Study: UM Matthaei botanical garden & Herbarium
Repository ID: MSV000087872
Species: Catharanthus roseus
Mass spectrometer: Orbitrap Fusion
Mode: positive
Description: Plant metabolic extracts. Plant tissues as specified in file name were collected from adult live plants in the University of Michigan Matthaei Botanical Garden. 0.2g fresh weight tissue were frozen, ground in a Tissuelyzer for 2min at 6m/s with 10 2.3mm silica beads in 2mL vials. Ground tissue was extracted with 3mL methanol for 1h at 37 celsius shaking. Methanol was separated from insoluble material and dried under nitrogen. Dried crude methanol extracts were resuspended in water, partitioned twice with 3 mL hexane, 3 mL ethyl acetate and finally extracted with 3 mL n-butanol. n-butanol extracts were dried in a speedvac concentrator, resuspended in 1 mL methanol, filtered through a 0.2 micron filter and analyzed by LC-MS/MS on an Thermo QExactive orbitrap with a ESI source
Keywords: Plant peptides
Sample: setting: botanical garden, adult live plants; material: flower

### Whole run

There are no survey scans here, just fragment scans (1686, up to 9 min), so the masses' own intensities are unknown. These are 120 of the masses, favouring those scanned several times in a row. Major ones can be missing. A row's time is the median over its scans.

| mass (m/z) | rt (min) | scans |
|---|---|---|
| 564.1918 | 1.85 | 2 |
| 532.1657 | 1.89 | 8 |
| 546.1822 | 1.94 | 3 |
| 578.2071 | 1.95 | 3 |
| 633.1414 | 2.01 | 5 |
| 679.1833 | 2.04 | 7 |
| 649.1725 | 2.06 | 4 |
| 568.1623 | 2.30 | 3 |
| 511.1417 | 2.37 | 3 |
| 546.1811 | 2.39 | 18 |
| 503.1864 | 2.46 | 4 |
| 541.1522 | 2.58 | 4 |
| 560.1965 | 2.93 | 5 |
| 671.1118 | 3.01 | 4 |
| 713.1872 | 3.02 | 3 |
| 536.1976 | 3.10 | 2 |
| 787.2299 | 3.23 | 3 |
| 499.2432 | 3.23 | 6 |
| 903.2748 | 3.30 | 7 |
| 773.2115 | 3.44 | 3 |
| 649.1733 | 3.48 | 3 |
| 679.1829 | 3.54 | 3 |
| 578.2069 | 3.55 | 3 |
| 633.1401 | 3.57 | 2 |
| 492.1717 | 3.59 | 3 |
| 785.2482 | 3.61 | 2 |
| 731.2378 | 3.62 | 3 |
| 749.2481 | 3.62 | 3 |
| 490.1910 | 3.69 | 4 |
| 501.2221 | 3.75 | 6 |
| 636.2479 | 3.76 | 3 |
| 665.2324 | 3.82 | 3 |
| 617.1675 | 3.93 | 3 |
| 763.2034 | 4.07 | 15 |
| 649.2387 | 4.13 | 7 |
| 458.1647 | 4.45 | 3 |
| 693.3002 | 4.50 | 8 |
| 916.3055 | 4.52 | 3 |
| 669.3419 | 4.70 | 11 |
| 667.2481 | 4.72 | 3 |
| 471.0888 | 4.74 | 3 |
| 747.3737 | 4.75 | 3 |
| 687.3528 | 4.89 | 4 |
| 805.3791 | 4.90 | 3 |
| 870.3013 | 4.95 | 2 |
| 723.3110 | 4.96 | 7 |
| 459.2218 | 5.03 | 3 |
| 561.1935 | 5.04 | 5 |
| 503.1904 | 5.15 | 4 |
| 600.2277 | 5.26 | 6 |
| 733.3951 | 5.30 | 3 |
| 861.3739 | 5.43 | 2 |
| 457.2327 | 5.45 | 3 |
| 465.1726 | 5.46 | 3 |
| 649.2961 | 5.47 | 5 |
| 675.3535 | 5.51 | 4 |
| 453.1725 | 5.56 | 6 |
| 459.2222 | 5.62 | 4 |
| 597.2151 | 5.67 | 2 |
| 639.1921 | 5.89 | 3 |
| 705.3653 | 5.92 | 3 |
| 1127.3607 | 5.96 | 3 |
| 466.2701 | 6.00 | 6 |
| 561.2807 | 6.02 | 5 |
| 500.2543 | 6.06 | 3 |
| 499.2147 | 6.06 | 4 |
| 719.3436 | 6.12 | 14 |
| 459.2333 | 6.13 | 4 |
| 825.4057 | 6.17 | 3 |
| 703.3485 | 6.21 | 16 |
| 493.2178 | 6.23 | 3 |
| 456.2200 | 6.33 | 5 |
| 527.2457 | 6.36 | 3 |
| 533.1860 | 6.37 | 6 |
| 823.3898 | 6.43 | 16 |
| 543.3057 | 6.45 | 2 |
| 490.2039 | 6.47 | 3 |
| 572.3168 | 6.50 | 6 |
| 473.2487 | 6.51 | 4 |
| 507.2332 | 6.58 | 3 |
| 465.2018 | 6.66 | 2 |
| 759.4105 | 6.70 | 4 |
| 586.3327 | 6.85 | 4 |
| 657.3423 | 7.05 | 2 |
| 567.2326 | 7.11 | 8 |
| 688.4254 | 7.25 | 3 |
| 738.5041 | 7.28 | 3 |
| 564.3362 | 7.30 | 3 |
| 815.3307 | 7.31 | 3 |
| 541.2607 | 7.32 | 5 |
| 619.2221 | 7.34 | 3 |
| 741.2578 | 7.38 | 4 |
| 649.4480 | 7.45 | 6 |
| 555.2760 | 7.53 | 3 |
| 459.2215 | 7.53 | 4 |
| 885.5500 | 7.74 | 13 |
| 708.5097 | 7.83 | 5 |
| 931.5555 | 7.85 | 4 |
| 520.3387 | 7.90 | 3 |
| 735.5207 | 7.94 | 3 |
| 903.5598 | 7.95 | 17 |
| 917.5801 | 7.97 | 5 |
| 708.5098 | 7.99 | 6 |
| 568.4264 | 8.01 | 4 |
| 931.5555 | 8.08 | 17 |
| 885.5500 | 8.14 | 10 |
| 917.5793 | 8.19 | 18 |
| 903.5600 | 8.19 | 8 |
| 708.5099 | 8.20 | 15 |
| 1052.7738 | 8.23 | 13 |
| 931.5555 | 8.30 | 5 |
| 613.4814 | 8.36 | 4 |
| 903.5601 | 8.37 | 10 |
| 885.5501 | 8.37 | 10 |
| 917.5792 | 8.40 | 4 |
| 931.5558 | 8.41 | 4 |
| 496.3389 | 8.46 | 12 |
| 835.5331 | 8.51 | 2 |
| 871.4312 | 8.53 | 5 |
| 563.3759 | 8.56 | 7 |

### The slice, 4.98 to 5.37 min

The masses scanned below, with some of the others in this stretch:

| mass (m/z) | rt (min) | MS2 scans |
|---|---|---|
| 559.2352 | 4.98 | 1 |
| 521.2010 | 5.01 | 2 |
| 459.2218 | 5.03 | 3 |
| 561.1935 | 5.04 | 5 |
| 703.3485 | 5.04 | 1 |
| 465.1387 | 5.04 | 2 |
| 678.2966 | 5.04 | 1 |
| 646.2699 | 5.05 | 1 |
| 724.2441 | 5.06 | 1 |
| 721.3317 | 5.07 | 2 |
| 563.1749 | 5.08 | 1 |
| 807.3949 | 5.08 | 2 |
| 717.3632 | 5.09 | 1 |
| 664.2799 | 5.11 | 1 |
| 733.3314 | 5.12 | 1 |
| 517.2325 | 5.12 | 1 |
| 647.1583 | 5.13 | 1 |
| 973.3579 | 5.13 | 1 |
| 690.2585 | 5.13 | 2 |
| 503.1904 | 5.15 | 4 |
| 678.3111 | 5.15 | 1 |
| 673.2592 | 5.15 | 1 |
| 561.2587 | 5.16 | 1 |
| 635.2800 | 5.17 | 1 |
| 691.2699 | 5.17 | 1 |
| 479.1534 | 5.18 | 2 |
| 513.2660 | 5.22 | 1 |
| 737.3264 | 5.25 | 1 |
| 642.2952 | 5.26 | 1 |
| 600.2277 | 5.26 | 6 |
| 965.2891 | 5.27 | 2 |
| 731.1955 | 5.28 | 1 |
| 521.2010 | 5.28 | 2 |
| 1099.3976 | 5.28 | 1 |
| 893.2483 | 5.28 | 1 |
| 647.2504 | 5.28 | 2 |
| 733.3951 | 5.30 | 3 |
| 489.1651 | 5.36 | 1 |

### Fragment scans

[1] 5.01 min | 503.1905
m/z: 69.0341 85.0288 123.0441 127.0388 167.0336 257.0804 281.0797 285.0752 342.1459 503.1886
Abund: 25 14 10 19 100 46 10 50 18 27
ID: Ion formula probably C26H31O10+.
Peaks:
69.0341 C4H5O+
85.0288 C4H5O2+
123.0441 C7H7O2+
127.0388 C6H7O3+
167.0336 C8H7O4+
257.0804 C15H13O4+
281.0797 C17H13O4+
285.0752 C16H13O5+
342.1459 C20H22O5+•
503.1886 C26H31O10+ (precursor)

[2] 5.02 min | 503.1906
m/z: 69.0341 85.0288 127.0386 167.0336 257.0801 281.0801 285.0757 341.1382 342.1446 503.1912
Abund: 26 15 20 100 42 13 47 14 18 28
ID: Ion formula probably C26H31O10+.
Peaks:
69.0341 C4H5O+
85.0288 C4H5O2+
127.0386 C6H7O3+
167.0336 C8H7O4+
257.0801 C15H13O4+
281.0801 C17H13O4+
285.0757 C16H13O5+
341.1382 C20H21O5+
342.1446 C20H22O5+•
503.1912 C26H31O10+ (precursor)

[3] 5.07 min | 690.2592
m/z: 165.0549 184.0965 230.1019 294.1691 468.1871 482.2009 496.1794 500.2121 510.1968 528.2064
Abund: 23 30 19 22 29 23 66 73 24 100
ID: Candidate ion formulas, none certain: C30H44NO17+ 0.84. Assuming C30H44NO17+: fragment formulas: 528.2064 C24H34NO12+, 510.1968 C24H32NO11+, 500.2121 C23H34NO11+, 496.1794 C23H30NO11+, 482.2009 C23H32NO10+, 468.1871 C22H30NO10+, 294.1691 C16H24NO4+, 230.1019 C10H16NO5+, 184.0965 C9H14NO3+, 165.0549 C9H9O3+. Neutral losses: C6H10O5 to 528.2064, C6H12O6 to 510.1968.

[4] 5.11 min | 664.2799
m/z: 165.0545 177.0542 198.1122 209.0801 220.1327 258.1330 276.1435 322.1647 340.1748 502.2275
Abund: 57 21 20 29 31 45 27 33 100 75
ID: Candidate ion formulas, none certain: C29H46NO16+ 0.85. Assuming C29H46NO16+: fragments: 502.2275 C23H36NO11+, 340.1748 C17H26NO6+, 322.1647 C17H24NO5+, 276.1435 C12H22NO6+, 258.1330 C12H20NO5+, 220.1327 C13H18NO2+, 209.0801 C11H13O4+, 198.1122 C10H16NO3+, 177.0542 C10H9O3+, 165.0545 C9H9O3+. Neutral losses: C6H10O5 to 502.2275, C12H20O10 to 340.1748.

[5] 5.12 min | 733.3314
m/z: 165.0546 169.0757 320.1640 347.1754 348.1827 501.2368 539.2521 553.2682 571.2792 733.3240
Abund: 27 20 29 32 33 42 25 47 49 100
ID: Candidate ion formulas, none certain: C41H53N2O6S2+ 0.14. Neutral losses: C6H10O5 to 571.2792, C6H12O6 to 553.2682.

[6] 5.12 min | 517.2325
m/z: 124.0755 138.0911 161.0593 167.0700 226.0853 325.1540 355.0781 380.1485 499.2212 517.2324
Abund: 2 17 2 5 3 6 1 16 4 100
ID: Ion formula probably C30H33N2O6+.
Peaks:
124.0755 C7H10NO+
138.0911 C8H12NO+
161.0593 C10H9O2+
167.0700 C9H11O3+
226.0853 C14H12NO2+
325.1540 C19H21N2O3+
380.1485 C22H22NO5+
499.2212 C30H31N2O5+ (loss of H2O)
517.2324 C30H33N2O6+ (precursor)

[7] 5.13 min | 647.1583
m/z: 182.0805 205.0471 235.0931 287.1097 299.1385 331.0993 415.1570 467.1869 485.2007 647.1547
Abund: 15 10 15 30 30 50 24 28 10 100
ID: Tentatively isorhamnetin-3-O-rutinoside, COc1cc(-c2oc3cc(O)cc(O)c3c(=O)c2OC2OC(COC3OC(C)C(O)C(O)C3O)C(O)C(O)C2O)ccc1O or a related isomer (C28H32O16, [M+Na]+).

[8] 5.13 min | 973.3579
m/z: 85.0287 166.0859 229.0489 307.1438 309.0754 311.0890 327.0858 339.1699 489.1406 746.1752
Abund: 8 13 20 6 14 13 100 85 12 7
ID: Likely formula C22H30O12 ([2M+H]+, ion C44H61O24+). Another ion of the same compound would help confirm this.
Peaks:
85.0287 C4H5O2+
229.0489 C13H9O4+
309.0754 C18H13O5+
327.0858 C18H15O6+
489.1406 C24H25O11+

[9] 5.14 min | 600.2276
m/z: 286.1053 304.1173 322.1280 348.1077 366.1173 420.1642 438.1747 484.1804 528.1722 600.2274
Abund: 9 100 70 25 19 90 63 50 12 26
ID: Likely formula C27H37NO14 ([M+H]+, ion C27H38NO14+).
Peaks:
304.1173 C16H18NO5+
322.1280 C16H20NO6+
348.1077 C17H18NO7+
366.1173 C17H20NO8+
420.1642 C21H26NO8+
438.1747 C21H28NO9+
484.1804 C22H30NO11+
528.1722 C23H30NO13+ (loss of C4H8O)
600.2274 C27H38NO14+ (precursor)

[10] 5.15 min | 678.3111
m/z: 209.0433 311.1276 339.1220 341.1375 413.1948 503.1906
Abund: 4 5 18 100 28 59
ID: Candidate ion formulas, none certain: C34H48NO13+ 0.47; C27H53NO16P+ 0.11.

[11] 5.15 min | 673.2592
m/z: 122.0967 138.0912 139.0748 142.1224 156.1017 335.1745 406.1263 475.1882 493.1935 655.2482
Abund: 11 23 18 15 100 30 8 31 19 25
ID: Candidate ion formulas, none certain: C33H41N2O13+ 0.24. Neutral losses: H2O to 655.2482, C6H12O6 to 493.1935. Small ions: 138.0912 C8H12NO+, 122.0967 C8H12N+.

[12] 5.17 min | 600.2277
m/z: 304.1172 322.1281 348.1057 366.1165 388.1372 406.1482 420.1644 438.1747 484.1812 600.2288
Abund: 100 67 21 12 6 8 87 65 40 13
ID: Likely formula C27H37NO14 ([M+H]+, ion C27H38NO14+).
Peaks:
304.1172 C16H18NO5+
322.1281 C16H20NO6+
366.1165 C17H20NO8+
388.1372 C20H22NO7+
406.1482 C20H24NO8+
420.1644 C21H26NO8+
438.1747 C21H28NO9+
484.1812 C22H30NO11+
600.2288 C27H38NO14+ (precursor)

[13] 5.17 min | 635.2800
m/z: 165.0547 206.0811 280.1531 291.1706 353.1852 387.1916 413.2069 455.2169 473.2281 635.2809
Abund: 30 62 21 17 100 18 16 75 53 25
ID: Neutral losses: C6H10O5 to 473.2281, C6H12O6 to 455.2169.

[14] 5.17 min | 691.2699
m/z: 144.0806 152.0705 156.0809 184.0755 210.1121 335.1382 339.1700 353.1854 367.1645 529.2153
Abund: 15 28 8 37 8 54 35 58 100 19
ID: Candidate ion formulas, none certain: C33H43N2O14+ 0.11. Neutral losses: C6H10O5 to 529.2153, C12H20O10 to 367.1645. Small ions: 156.0809 C11H10N+, 152.0705 C8H10NO2+, 144.0806 C10H10N+.

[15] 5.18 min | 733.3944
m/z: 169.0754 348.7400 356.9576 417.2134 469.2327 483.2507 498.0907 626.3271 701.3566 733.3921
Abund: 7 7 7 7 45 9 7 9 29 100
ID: Likely formula C44H52N4O6 ([M+H]+, ion C44H53N4O6+). A better scan would help confirm this.
Peaks:
169.0754 C11H9N2+
417.2134 C21H29N4O5+
469.2327 C26H33N2O6+
626.3271 C42H44NO4+
733.3921 C44H53N4O6+ (precursor)

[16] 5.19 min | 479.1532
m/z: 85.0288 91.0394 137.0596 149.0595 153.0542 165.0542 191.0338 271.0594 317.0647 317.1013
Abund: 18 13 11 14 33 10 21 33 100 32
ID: The ion is C23H27O11+.
Peaks:
85.0288 C4H5O2+
91.0394 C3H7O3+
137.0596 C8H9O2+
149.0595 C9H9O2+
153.0542 C8H9O3+
165.0542 C9H9O3+
191.0338 C10H7O4+
271.0594 C15H11O5+
317.0647 C16H13O7+
317.1013 C17H17O6+

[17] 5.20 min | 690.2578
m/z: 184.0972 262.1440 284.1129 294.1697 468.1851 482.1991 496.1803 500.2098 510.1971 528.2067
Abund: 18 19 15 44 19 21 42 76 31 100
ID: Candidate ion formulas, none certain: C34H44NO12S+ 0.40; C30H44NO17+ 0.12. Neutral losses: C6H10O5 to 528.2067.

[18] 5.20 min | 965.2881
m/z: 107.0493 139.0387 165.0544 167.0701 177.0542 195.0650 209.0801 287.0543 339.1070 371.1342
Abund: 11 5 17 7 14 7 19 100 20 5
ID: Ion formula probably C44H53O24+.
Peaks:
107.0493 C7H7O+
139.0387 C7H7O3+
165.0544 C9H9O3+
167.0701 C9H11O3+
177.0542 C10H9O3+
195.0650 C10H11O4+
209.0801 C11H13O4+
287.0543 C15H11O6+
339.1070 C16H19O8+
371.1342 C17H23O9+

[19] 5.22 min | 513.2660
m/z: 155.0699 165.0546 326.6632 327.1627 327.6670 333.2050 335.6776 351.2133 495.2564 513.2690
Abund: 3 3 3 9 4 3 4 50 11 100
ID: Likely formula C24H42O10 ([M+Na]+, ion C24H42NaO10+). Another ion of the same compound would help confirm this.
Peaks:
155.0699 C8H11O3+
165.0546 C9H9O3+
333.2050 C18H30NaO4+
351.2133 C18H32NaO5+
495.2564 C24H40NaO9+ (loss of H2O)
513.2690 C24H42NaO10+ (precursor)

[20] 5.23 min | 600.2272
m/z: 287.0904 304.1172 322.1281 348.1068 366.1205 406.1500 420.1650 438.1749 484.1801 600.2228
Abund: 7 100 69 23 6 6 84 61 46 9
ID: Likely formula C27H37NO14 ([M+H]+, ion C27H38NO14+).
Peaks:
287.0904 C16H15O5+
304.1172 C16H18NO5+
322.1281 C16H20NO6+
348.1068 C17H18NO7+
406.1500 C20H24NO8+
420.1650 C21H26NO8+
438.1749 C21H28NO9+
484.1801 C22H30NO11+
600.2228 C27H38NO14+ (precursor)

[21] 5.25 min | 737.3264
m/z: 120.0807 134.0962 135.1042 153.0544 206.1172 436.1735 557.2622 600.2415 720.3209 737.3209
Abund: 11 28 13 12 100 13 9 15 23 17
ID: Small ions: 134.0962 C9H12N+, 120.0807 C8H10N+.

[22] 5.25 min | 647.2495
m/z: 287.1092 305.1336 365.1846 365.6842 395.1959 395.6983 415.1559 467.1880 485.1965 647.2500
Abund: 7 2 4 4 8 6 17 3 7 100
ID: Neutral losses: C6H10O5 to 485.1965, C6H12O6 to 467.1880.

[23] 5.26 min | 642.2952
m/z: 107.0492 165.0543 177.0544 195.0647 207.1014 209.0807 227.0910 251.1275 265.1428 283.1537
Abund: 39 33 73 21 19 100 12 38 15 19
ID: Small ions: 107.0492 C7H7O+.

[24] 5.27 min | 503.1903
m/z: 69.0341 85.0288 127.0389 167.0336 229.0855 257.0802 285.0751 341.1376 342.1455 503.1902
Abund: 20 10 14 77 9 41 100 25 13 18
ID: Ion formula probably C26H31O10+.
Peaks:
69.0341 C4H5O+
85.0288 C4H5O2+
127.0389 C6H7O3+
167.0336 C8H7O4+
229.0855 C14H13O3+
257.0802 C15H13O4+
285.0751 C16H13O5+
341.1376 C20H21O5+
342.1455 C20H22O5+•
503.1902 C26H31O10+ (precursor)

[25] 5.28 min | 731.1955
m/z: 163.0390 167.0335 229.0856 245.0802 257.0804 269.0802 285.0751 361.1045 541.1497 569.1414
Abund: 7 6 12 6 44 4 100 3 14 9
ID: Candidate ion formulas, none certain: C36H36NaO15+ 0.15.

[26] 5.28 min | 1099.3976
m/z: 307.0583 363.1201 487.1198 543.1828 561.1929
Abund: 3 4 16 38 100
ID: Ion formula probably C52H68NaO24+. Some main peaks are unassigned, so the spectrum may be mixed.

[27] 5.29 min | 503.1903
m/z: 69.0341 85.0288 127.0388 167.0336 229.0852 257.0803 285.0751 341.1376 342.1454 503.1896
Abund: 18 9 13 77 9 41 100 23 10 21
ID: Ion formula probably C26H31O10+.
Peaks:
69.0341 C4H5O+
85.0288 C4H5O2+
127.0388 C6H7O3+
167.0336 C8H7O4+
229.0852 C14H13O3+
257.0803 C15H13O4+
285.0751 C16H13O5+
341.1376 C20H21O5+
342.1454 C20H22O5+•
503.1896 C26H31O10+ (precursor)

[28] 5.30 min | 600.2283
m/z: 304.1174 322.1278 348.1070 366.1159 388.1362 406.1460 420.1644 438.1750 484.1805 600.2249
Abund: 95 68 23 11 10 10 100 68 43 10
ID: Likely formula C27H37NO14 ([M+H]+, ion C27H38NO14+).
Peaks:
304.1174 C16H18NO5+
322.1278 C16H20NO6+
348.1070 C17H18NO7+
366.1159 C14H22O11+•
420.1644 C21H26NO8+
438.1750 C21H28NO9+
484.1805 C22H30NO11+
600.2249 C27H38NO14+ (precursor)

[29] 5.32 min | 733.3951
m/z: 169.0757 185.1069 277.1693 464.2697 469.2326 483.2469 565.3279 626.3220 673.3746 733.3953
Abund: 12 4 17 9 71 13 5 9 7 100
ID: Likely formula C44H52N4O6 ([M+H]+, ion C44H53N4O6+).
Peaks:
169.0757 C11H9N2+
185.1069 C12H13N2+
277.1693 C19H21N2+
464.2697 C31H34N3O+
469.2326 C26H33N2O6+
483.2469 C27H35N2O6+
565.3279 C33H45N2O6+
626.3220 C37H44N3O6+
673.3746 C42H49N4O4+ (loss of C2H4O2)
733.3953 C44H53N4O6+ (precursor)

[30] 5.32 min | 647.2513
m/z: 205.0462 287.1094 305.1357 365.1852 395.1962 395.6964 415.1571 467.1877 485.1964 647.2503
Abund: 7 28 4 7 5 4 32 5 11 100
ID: Neutral losses: C6H10O5 to 485.1964, C6H12O6 to 467.1877.

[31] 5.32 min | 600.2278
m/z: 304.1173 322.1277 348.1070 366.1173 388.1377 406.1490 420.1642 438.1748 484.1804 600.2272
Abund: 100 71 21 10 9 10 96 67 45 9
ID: Likely formula C27H37NO14 ([M+H]+, ion C27H38NO14+).
Peaks:
304.1173 C16H18NO5+
322.1277 C16H20NO6+
348.1070 C17H18NO7+
366.1173 C17H20NO8+
388.1377 C20H22NO7+
406.1490 C20H24NO8+
420.1642 C21H26NO8+
438.1748 C21H28NO9+
484.1804 C22H30NO11+
600.2272 C27H38NO14+ (precursor)

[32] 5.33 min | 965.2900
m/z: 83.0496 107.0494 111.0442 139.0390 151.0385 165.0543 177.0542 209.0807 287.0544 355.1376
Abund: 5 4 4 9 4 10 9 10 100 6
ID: Ion formula probably C44H53O24+.
Peaks:
83.0496 C5H7O+
107.0494 C7H7O+
139.0390 C7H7O3+
165.0543 C9H9O3+
177.0542 C10H9O3+
209.0807 C11H13O4+
287.0544 C15H11O6+
355.1376 C17H23O8+

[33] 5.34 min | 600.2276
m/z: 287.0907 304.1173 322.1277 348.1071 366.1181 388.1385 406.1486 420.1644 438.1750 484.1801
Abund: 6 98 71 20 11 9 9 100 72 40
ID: Likely formula C27H37NO14 ([M+H]+, ion C27H38NO14+).
Peaks:
287.0907 C16H15O5+
304.1173 C16H18NO5+
322.1277 C16H20NO6+
348.1071 C17H18NO7+
366.1181 C17H20NO8+
388.1385 C20H22NO7+
406.1486 C20H24NO8+
420.1644 C21H26NO8+
438.1750 C21H28NO9+
484.1801 C22H30NO11+

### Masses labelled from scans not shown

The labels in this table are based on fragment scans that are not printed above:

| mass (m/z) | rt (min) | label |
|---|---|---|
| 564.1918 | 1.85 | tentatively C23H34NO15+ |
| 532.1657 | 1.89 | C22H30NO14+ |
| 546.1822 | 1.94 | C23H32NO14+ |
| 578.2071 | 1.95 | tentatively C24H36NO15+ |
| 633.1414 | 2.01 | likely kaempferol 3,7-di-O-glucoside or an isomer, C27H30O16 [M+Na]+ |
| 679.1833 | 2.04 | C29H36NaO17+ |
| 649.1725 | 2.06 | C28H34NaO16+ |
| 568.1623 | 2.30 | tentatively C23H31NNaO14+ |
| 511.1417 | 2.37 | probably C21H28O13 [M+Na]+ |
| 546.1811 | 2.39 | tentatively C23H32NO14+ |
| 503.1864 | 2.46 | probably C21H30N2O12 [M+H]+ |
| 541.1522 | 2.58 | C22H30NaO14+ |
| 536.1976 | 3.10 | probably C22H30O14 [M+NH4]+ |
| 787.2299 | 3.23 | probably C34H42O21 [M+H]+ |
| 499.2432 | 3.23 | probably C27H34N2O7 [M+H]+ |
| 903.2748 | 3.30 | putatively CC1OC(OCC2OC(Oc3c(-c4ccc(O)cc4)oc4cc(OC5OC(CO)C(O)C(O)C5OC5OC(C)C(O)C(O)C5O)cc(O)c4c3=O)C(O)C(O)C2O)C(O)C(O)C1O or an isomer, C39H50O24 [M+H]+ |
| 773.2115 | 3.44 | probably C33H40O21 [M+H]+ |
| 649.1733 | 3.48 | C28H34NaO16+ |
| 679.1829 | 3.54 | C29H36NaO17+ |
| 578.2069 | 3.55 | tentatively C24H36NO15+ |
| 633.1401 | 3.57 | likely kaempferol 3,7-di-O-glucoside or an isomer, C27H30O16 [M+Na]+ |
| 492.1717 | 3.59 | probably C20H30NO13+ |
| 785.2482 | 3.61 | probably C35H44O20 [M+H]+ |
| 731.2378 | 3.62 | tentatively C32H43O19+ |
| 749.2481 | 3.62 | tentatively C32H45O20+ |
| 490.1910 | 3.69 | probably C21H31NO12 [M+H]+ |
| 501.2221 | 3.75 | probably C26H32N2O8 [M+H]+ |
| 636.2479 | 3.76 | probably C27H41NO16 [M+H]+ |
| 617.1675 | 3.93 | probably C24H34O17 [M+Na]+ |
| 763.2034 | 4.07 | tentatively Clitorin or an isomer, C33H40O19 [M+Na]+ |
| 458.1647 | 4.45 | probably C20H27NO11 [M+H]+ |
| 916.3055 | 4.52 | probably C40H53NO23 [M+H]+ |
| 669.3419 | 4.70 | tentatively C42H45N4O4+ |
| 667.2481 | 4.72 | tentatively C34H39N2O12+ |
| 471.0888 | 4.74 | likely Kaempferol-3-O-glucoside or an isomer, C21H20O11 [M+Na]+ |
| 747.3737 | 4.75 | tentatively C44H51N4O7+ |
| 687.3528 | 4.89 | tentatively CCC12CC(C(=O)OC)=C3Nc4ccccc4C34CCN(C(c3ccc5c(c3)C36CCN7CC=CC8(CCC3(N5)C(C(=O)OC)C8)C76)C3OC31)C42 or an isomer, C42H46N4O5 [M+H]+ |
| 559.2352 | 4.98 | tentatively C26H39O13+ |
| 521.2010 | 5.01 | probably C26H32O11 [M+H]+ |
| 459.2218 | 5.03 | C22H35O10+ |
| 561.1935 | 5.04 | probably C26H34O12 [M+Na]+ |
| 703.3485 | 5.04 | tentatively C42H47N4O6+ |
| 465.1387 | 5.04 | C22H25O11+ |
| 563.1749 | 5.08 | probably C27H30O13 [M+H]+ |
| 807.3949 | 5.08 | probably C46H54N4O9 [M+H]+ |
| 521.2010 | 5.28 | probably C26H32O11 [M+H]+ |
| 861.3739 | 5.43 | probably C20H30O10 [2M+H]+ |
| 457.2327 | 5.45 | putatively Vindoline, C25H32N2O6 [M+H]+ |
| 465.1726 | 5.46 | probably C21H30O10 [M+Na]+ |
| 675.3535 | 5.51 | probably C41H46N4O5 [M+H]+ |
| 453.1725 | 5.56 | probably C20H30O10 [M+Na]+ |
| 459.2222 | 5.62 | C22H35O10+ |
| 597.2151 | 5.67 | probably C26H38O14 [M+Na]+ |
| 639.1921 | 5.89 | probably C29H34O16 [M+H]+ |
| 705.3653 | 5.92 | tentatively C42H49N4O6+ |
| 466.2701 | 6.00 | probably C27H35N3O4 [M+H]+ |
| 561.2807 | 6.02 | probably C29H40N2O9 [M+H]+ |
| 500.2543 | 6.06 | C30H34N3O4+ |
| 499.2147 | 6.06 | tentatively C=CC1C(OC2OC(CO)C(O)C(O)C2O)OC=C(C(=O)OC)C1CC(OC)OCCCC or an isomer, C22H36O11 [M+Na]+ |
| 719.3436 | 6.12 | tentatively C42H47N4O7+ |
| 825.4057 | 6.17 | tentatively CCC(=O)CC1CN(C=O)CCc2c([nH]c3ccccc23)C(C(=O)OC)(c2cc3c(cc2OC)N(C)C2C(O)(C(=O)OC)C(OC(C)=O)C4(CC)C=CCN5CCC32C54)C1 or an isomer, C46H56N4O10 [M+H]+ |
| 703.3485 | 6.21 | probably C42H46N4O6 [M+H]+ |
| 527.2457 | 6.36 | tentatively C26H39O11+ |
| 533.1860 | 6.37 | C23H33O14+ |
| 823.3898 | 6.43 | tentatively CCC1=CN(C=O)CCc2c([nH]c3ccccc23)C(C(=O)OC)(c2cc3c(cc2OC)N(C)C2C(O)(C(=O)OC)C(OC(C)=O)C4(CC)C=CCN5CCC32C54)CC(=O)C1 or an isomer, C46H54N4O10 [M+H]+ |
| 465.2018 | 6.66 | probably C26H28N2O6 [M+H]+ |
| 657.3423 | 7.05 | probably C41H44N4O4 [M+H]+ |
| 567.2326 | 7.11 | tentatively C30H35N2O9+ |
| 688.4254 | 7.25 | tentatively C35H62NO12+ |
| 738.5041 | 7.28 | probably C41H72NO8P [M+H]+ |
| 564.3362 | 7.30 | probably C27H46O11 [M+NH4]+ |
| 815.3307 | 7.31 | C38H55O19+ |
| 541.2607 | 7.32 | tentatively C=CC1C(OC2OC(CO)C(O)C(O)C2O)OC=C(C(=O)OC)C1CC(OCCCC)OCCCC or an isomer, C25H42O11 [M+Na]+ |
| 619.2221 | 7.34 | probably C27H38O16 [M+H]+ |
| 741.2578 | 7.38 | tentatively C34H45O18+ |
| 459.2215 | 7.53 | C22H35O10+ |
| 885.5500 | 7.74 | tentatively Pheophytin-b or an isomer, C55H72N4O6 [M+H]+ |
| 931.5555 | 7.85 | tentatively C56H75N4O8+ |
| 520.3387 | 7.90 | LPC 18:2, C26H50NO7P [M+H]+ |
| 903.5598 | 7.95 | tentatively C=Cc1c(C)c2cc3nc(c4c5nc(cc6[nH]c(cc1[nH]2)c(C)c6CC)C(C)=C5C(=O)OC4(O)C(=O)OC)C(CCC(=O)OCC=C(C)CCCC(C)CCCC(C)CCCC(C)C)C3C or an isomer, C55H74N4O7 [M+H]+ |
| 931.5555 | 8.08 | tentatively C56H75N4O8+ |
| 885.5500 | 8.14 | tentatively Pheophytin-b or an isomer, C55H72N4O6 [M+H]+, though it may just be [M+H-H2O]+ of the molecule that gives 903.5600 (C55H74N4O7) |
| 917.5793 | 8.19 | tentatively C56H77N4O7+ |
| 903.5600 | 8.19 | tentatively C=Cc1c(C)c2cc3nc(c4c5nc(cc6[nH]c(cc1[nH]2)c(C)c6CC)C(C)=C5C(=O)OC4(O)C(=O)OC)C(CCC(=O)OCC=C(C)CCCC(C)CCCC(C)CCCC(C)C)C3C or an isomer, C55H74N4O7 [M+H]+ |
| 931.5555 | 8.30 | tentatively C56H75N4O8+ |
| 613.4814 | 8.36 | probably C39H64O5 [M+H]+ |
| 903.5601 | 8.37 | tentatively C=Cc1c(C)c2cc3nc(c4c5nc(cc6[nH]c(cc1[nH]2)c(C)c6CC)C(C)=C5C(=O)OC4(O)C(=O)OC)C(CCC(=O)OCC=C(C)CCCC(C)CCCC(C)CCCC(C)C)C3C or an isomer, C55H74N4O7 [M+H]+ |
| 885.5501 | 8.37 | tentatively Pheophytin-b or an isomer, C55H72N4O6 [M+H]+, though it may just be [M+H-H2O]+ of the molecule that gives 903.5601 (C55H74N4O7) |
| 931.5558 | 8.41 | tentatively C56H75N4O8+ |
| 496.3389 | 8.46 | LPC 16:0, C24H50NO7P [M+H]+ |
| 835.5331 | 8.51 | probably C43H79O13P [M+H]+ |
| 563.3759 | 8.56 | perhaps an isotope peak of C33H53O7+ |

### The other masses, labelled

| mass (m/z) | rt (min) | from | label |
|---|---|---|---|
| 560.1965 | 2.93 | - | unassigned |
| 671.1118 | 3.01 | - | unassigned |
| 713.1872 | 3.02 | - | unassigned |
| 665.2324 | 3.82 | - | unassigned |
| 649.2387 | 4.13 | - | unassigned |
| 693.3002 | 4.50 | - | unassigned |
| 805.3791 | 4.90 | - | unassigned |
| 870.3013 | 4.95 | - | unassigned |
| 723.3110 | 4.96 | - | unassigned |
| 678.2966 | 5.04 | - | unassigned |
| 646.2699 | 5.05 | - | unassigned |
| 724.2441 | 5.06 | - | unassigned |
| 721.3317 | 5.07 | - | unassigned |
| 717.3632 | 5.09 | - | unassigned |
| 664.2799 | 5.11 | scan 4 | unassigned |
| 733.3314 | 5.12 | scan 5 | unassigned |
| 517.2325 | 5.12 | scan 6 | tentatively C30H33N2O6+ |
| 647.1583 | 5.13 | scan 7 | tentatively isorhamnetin-3-O-rutinoside or an isomer, C28H32O16 [M+Na]+ |
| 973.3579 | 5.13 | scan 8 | probably C22H30O12 [2M+H]+ |
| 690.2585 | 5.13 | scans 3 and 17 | unassigned |
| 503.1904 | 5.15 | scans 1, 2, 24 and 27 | tentatively C26H31O10+ |
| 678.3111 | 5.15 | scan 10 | unassigned |
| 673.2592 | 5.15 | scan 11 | unassigned |
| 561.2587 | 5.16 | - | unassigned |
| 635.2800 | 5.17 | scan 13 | unassigned |
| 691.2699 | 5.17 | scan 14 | unassigned |
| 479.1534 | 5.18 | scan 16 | C23H27O11+ |
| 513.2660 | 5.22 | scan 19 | probably C24H42O10 [M+Na]+ |
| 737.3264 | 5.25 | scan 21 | unassigned |
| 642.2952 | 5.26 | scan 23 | unassigned |
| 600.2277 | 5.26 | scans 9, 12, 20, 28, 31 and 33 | probably C27H37NO14 [M+H]+ |
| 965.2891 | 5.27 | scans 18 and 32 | tentatively C44H53O24+ |
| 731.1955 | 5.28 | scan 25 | unassigned |
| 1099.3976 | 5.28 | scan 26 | tentatively C52H68NaO24+ (the spectrum may be mixed) |
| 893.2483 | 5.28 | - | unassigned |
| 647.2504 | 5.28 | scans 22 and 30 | unassigned |
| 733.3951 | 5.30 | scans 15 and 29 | probably C44H52N4O6 [M+H]+ |
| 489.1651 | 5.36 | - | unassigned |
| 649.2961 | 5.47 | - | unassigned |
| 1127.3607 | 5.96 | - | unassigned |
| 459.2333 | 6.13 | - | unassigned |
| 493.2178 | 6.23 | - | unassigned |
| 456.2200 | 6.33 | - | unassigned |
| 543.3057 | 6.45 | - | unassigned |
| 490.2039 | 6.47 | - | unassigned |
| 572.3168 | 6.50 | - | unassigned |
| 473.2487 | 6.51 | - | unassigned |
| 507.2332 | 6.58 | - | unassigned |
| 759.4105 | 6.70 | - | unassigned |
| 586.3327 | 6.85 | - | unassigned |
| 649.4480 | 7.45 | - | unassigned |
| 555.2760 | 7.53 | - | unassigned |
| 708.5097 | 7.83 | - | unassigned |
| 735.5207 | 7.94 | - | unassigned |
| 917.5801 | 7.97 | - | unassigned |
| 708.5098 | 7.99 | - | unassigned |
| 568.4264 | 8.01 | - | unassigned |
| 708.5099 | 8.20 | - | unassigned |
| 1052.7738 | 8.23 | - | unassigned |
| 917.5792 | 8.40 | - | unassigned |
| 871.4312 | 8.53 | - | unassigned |